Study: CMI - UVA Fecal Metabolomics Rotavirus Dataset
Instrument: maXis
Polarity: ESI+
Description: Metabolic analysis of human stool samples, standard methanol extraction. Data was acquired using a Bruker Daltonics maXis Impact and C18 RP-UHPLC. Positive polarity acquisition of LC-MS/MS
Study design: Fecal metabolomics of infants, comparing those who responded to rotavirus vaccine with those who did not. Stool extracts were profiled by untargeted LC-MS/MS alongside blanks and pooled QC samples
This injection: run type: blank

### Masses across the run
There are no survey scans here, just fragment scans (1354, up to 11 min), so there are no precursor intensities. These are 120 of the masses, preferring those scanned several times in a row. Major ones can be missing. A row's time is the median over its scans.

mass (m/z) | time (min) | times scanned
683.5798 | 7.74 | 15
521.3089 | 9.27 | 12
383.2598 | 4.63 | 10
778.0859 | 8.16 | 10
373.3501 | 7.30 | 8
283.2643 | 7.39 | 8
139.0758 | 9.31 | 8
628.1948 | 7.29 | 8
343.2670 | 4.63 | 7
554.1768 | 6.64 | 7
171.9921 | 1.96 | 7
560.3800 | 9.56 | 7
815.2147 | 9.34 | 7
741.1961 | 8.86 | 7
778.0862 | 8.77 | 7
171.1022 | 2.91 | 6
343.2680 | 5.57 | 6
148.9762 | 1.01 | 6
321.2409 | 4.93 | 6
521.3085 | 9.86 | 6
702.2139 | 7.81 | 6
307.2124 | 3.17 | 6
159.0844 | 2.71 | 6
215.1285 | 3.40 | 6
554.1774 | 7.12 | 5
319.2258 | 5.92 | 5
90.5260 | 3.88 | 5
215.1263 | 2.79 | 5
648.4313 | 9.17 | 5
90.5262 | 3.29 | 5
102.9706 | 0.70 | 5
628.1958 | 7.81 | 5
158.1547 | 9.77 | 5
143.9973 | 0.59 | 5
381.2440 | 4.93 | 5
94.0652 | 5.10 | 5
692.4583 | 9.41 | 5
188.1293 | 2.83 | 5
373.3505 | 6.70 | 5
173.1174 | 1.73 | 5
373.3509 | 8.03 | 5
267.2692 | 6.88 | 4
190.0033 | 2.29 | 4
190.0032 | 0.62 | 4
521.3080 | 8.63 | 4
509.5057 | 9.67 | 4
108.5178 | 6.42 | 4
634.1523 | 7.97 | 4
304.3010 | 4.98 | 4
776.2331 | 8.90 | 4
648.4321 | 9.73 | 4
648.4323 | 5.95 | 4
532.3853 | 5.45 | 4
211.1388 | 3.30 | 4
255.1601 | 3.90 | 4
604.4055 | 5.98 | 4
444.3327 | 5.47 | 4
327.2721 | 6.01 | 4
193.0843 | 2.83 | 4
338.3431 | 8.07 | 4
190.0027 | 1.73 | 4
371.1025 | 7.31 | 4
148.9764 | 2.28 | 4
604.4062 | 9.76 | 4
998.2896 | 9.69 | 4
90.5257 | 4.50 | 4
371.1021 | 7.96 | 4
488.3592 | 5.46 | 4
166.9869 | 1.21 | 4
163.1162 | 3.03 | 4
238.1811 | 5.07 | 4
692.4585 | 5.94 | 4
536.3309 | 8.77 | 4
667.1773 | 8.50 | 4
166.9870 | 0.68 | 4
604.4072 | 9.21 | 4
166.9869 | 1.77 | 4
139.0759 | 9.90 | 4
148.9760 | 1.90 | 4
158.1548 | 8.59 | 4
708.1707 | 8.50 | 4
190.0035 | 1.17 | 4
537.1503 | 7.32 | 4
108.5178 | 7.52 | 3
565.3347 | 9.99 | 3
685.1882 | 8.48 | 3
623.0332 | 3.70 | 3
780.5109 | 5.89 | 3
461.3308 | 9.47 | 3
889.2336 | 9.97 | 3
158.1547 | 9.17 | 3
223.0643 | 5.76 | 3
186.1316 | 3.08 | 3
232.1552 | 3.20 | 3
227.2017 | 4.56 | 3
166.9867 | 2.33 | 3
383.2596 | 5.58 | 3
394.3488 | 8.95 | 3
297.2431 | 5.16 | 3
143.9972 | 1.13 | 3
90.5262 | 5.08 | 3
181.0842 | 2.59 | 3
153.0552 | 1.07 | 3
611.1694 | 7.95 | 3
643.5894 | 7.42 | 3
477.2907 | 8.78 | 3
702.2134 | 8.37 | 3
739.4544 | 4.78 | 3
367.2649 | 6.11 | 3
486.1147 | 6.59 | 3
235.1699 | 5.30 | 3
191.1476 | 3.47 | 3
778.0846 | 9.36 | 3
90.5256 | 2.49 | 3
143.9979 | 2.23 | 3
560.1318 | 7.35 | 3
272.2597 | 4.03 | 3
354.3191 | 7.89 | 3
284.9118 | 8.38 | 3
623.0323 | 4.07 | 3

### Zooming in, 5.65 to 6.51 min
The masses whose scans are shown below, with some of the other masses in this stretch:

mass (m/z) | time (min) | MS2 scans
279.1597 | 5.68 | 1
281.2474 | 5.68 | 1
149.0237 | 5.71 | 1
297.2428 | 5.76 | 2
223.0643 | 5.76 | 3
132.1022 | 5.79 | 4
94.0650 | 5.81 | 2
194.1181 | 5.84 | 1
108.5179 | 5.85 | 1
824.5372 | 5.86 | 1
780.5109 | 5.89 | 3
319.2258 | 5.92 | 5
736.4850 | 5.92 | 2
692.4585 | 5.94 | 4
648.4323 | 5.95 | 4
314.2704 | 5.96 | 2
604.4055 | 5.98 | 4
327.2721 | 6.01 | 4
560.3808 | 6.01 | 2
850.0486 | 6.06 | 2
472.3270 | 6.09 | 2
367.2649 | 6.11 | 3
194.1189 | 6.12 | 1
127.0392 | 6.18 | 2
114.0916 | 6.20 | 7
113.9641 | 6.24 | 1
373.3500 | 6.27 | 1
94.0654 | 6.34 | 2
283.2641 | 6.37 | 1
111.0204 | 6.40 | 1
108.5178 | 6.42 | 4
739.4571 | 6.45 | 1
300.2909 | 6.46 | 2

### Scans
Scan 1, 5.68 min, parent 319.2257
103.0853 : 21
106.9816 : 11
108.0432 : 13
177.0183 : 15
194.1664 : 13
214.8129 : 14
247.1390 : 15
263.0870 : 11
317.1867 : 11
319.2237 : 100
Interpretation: Ion formula probably C18H32NaO3+. Another ion of the same compound would help confirm this.

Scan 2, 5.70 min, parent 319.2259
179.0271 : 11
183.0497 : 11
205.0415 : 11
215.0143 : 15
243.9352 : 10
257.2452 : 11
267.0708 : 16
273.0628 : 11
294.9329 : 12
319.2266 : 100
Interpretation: Ion formula C18H32NaO3+; adduct and structure open. Another ion of the same compound would help confirm this. Much of the strong signal is not assigned to this ion.

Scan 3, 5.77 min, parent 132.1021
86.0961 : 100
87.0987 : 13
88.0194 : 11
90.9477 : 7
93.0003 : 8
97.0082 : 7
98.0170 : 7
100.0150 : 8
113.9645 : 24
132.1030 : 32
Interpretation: C6H14NO2+; most likely C6H13NO2 as [M+H]+. No structure assigned. Confidence 0.91. Likely class: Carboxylic acids and derivatives. A better scan would help confirm this.
Candidates for C6H13NO2 [M+H]+, with the chance of each: Leucine, CC(C)CC(N)C(=O)O (0.21) | Isoleucine, CCC(C)C(N)C(=O)O (0.03) | not listed (0.76)
Assigned peaks: 86.0961 C5H12N+ (CH2O2 lost) | 132.1030 C6H14NO2+ (precursor)

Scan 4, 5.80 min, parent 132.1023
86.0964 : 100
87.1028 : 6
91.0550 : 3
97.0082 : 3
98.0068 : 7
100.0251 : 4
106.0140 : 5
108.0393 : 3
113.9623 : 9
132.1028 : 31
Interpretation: C6H14NO2+; most likely C6H13NO2 as [M+H]+. No structure assigned. A better scan would help confirm this. Confidence 0.93.
Candidates for C6H13NO2 [M+H]+, with the chance of each: Leucine, CC(C)CC(N)C(=O)O (0.47) | Isoleucine, CCC(C)C(N)C(=O)O (0.06) | not listed (0.47)
Assigned peaks: 86.0964 C5H12N+ (CH2O2 lost) | 132.1028 C6H14NO2+ (precursor)

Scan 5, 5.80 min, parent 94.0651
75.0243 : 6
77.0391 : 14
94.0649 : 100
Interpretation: Ion formula C6H8N+; adduct and structure open. Confidence 1.00.
Assigned peaks: 77.0391 C6H5+ (NH3 lost) | 94.0649 C6H8N+ (precursor)

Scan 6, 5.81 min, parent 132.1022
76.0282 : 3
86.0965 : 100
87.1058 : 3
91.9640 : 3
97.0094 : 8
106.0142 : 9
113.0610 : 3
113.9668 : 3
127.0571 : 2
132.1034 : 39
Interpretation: [M+H]+ of C6H13NO2; a weak lead is Leucine, CC(C)CC(N)C(=O)O or something close to it. Confidence 0.51.
Assigned peaks: 86.0965 C5H12N+ (CH2O2 lost) | 132.1034 C6H14NO2+ (precursor)

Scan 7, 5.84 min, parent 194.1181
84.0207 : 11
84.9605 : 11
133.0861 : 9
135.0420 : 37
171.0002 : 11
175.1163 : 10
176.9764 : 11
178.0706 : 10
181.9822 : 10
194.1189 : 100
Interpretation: Ion formula probably C11H16NO2+.

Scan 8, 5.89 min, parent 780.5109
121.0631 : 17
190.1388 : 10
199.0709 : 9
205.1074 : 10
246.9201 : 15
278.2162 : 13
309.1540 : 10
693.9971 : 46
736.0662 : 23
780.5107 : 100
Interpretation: Unknown.

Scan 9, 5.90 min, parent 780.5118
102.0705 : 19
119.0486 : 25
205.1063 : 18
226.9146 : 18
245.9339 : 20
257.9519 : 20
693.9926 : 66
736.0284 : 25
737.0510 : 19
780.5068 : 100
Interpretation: Not annotated.

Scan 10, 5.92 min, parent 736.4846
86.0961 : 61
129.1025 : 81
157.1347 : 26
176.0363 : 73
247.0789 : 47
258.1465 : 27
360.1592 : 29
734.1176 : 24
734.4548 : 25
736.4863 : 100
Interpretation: By mass alone: 157.1347 C8H17N2O+, 86.0961 C5H12N+. Possible markers: 86.0961 (leucine or isoleucine immonium).

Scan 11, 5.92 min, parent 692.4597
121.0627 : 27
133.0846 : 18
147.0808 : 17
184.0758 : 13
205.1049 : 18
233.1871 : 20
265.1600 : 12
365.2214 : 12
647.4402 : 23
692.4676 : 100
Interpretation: Precursor loses CH3NO to 647.4402.

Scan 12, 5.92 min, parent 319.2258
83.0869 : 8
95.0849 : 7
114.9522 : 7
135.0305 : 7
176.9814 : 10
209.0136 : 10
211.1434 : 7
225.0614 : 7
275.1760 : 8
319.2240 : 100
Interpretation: Ion formula probably C18H32NaO3+. Another ion of the same compound would help confirm this.

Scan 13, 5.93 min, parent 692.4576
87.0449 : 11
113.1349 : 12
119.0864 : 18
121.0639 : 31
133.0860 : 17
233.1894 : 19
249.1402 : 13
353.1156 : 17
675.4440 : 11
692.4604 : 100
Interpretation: By mass alone: 119.0864 C9H11+, 87.0449 C4H7O2+.

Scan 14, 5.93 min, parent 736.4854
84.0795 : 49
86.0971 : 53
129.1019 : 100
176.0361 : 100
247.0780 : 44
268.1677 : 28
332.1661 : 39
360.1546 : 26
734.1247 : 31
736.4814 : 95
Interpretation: By mass alone: 86.0971 C5H12N+. Possible markers: 86.0971 (leucine or isoleucine immonium).

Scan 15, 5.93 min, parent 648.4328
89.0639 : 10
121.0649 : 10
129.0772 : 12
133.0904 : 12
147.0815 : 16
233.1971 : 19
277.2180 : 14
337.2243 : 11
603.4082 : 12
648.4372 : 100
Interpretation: Ion formula probably C33H62NO11+. The call may need more than this one scan.

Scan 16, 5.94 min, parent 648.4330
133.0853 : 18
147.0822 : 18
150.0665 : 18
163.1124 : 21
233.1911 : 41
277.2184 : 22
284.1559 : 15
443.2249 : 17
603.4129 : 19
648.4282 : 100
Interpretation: Precursor loses CH3NO to 603.4129. By mass alone: 163.1124 C11H15O+.

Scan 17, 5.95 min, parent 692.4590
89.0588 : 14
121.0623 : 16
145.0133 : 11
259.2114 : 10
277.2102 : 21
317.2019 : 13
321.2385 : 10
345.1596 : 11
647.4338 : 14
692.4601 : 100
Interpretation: Unassigned.

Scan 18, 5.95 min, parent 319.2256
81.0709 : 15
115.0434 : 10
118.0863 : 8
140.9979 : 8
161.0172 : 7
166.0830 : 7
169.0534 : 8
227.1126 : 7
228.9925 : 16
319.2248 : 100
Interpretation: Ion formula probably C18H32NaO3+. Another ion of the same compound would help confirm this.

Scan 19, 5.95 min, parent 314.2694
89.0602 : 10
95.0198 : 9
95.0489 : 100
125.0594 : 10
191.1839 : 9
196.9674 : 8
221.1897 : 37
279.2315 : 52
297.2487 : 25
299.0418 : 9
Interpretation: C18H36NO3+; most likely C18H32O3 as [M+NH4]+. No structure assigned. Confidence 0.73.
Candidates for C18H32O3 [M+NH4]+, with the chance of each: 3-oxo-2-pentyl-cyclopentaneoctanoic acid, CCCCCC1C(=O)CCC1CCCCCCCC(=O)O (0.30) | Rhizobialide, CCCCCCC(=O)CCCCCCCC1CCC(=O)O1 (0.07) | 7-undecoxyhepta-3,4-dienoic acid, CCCCCCCCCCCOCCC=C=CCC(=O)O (0.03) | not listed (0.60)
Assigned peaks: 95.0489 C6H7O+ | 125.0594 C7H9O2+ | 221.1897 C15H25O+ | 279.2315 C18H31O2+ (H2O + NH3 lost)

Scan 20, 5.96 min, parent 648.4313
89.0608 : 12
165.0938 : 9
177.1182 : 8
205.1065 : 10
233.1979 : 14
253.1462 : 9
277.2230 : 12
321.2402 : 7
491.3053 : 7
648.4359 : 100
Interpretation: Ion formula probably C33H62NO11+. The call may need more than this one scan.

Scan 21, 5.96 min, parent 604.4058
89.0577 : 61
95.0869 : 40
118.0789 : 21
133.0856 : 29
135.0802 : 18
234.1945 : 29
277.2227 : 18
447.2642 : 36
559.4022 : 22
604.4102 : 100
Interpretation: Ion formula probably C31H58NO10+. The call may need more than this one scan.

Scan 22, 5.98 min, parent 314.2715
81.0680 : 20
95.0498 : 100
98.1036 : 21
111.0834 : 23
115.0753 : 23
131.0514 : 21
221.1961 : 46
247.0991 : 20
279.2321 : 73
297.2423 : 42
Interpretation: Ion formula probably C18H36NO3+. A better scan would help confirm this. Much of the strong signal is not assigned to this ion.

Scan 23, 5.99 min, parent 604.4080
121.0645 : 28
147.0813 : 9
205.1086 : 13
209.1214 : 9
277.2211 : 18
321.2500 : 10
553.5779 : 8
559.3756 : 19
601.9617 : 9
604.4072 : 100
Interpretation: Ion formula probably C31H58NO10+. The call may need more than this one scan.

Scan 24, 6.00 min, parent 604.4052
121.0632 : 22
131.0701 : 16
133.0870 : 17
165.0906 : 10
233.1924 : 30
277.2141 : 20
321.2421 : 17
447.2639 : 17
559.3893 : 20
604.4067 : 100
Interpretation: By mass alone: 133.0870 C6H13O3+. Possible markers: 133.0870 (polyethylene glycol unit).

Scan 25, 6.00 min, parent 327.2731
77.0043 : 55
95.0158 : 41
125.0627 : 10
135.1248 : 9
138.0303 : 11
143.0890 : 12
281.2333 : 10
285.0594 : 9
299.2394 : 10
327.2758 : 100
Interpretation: Unknown.

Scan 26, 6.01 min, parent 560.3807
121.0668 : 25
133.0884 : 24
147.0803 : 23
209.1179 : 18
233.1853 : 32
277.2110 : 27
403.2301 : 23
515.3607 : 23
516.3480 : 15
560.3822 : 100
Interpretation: Ion formula probably C29H54NO9+. The call may need more than this one scan.

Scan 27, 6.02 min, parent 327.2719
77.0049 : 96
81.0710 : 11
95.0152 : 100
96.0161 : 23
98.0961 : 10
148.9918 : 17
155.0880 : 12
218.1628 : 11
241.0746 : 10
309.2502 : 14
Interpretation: By mass alone: 98.0961 C6H12N+, 81.0710 C6H9+.

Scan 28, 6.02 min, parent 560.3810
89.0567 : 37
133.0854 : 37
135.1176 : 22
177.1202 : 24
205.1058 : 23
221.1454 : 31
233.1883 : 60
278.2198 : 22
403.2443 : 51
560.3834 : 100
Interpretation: By mass alone: 135.1176 C10H15+.

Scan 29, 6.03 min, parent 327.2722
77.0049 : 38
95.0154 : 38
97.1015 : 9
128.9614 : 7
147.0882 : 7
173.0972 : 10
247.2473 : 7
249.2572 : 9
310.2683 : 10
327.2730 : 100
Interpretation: By mass alone: 97.1015 C7H13+.

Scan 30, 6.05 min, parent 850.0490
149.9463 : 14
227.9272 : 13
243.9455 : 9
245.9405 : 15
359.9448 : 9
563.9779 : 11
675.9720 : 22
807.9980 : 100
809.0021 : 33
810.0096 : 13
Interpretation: Precursor loses C3H6 to 807.9980.

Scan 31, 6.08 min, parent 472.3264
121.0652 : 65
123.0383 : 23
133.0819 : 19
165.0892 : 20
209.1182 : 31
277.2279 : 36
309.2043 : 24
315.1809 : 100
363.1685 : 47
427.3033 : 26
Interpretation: Precursor loses CH3NO to 427.3033. By mass alone: 121.0652 C8H9O+.

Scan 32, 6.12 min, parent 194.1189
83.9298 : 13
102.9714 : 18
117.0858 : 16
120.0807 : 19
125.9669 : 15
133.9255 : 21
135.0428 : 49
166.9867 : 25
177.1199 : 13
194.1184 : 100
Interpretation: Ion formula probably C11H16NO2+. A better scan would help confirm this.

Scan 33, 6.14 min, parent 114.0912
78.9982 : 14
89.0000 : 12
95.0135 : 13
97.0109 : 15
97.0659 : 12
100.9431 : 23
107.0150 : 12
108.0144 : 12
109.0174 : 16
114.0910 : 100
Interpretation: Ion formula probably C6H12NO+. A better scan would help confirm this.

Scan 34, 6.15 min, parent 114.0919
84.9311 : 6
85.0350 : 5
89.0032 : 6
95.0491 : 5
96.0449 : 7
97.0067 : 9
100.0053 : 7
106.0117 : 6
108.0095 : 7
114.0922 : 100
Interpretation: Ion formula probably C6H12NO+.

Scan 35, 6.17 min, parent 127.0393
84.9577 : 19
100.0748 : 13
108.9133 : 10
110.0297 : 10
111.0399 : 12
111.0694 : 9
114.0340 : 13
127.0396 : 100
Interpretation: Ion formula probably C6H7O3+.

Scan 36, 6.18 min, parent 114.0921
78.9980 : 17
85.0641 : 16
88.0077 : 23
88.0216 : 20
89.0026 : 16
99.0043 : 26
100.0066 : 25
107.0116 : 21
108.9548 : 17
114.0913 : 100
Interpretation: Ion formula probably C6H12NO+. A better scan would help confirm this.

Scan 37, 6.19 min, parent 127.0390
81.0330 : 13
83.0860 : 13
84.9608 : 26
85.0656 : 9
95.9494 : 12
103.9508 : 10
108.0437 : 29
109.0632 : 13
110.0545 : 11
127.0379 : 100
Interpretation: Ion formula probably C6H7O3+. The call may need more than this one scan.

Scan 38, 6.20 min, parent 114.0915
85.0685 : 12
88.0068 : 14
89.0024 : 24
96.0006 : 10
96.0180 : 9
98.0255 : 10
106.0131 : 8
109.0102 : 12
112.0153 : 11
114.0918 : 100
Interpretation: Ion formula probably C6H12NO+.

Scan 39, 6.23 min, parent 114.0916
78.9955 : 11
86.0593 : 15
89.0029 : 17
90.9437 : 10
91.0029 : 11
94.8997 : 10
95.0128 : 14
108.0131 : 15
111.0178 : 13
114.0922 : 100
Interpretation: Ion formula probably C6H12NO+.

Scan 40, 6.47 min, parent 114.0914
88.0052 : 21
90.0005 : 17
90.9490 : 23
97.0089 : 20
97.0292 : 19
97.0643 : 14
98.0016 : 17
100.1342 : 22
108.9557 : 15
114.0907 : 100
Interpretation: Ion formula probably C6H12NO+.

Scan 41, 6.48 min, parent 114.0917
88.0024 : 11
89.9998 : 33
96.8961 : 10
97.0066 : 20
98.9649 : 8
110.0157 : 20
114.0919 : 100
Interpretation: Ion formula probably C6H12NO+.

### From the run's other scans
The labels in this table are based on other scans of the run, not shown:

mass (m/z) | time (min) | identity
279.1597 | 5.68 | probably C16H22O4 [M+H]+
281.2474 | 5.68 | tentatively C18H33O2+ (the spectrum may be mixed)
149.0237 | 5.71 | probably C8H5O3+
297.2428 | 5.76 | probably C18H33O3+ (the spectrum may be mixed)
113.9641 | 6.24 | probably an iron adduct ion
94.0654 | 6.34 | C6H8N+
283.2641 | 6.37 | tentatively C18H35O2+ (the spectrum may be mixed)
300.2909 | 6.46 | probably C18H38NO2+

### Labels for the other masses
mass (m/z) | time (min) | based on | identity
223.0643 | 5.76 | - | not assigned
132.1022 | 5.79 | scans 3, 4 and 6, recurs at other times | tentatively Leucine or an isomer, C6H13NO2 [M+H]+ (perhaps background, or a peak's tail)
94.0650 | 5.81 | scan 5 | C6H8N+
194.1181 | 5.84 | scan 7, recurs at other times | tentatively C11H16NO2+ (perhaps background, or a peak's tail)
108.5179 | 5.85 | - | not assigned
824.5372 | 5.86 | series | likely a PEG-type polymer or detergent, one of a series 44.026 Da apart in neutral mass
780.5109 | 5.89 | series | likely a PEG-type polymer or detergent, one of a series 44.026 Da apart in neutral mass
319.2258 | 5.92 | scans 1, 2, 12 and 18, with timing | probably [M+Na]+ of the molecule that gives 314.2704 (C18H32O3)
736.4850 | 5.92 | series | likely a PEG-type polymer or detergent, one of a series 44.026 Da apart in neutral mass
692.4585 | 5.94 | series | likely a PEG-type polymer or detergent, one of a series 44.026 Da apart in neutral mass
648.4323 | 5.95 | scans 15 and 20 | tentatively C33H62NO11+, in a PEG-type series, so probably a contaminant
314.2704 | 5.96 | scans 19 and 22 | probably C18H32O3 [M+NH4]+
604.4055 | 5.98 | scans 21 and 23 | tentatively C31H58NO10+, in a PEG-type series, so probably a contaminant
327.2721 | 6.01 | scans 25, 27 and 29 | not assigned
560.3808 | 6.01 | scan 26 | tentatively C29H54NO9+, in a PEG-type series, so probably a contaminant
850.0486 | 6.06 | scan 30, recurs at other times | not assigned (perhaps background, or a peak's tail)
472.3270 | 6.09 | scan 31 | not assigned
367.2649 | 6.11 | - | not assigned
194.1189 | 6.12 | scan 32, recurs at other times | tentatively C11H16NO2+ (perhaps background, or a peak's tail)
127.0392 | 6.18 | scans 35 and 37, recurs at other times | tentatively C6H7O3+ (perhaps background, or a peak's tail)
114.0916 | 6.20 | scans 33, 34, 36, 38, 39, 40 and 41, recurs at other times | tentatively C6H12NO+ (perhaps background, or a peak's tail)
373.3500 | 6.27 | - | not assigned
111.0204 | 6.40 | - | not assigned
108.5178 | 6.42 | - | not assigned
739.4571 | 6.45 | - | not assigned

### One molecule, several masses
- At 5.96 min, 2 masses probably come from one molecule, C18H32O3: 314.2704 [M+NH4]+ and 319.2258 [M+Na]+.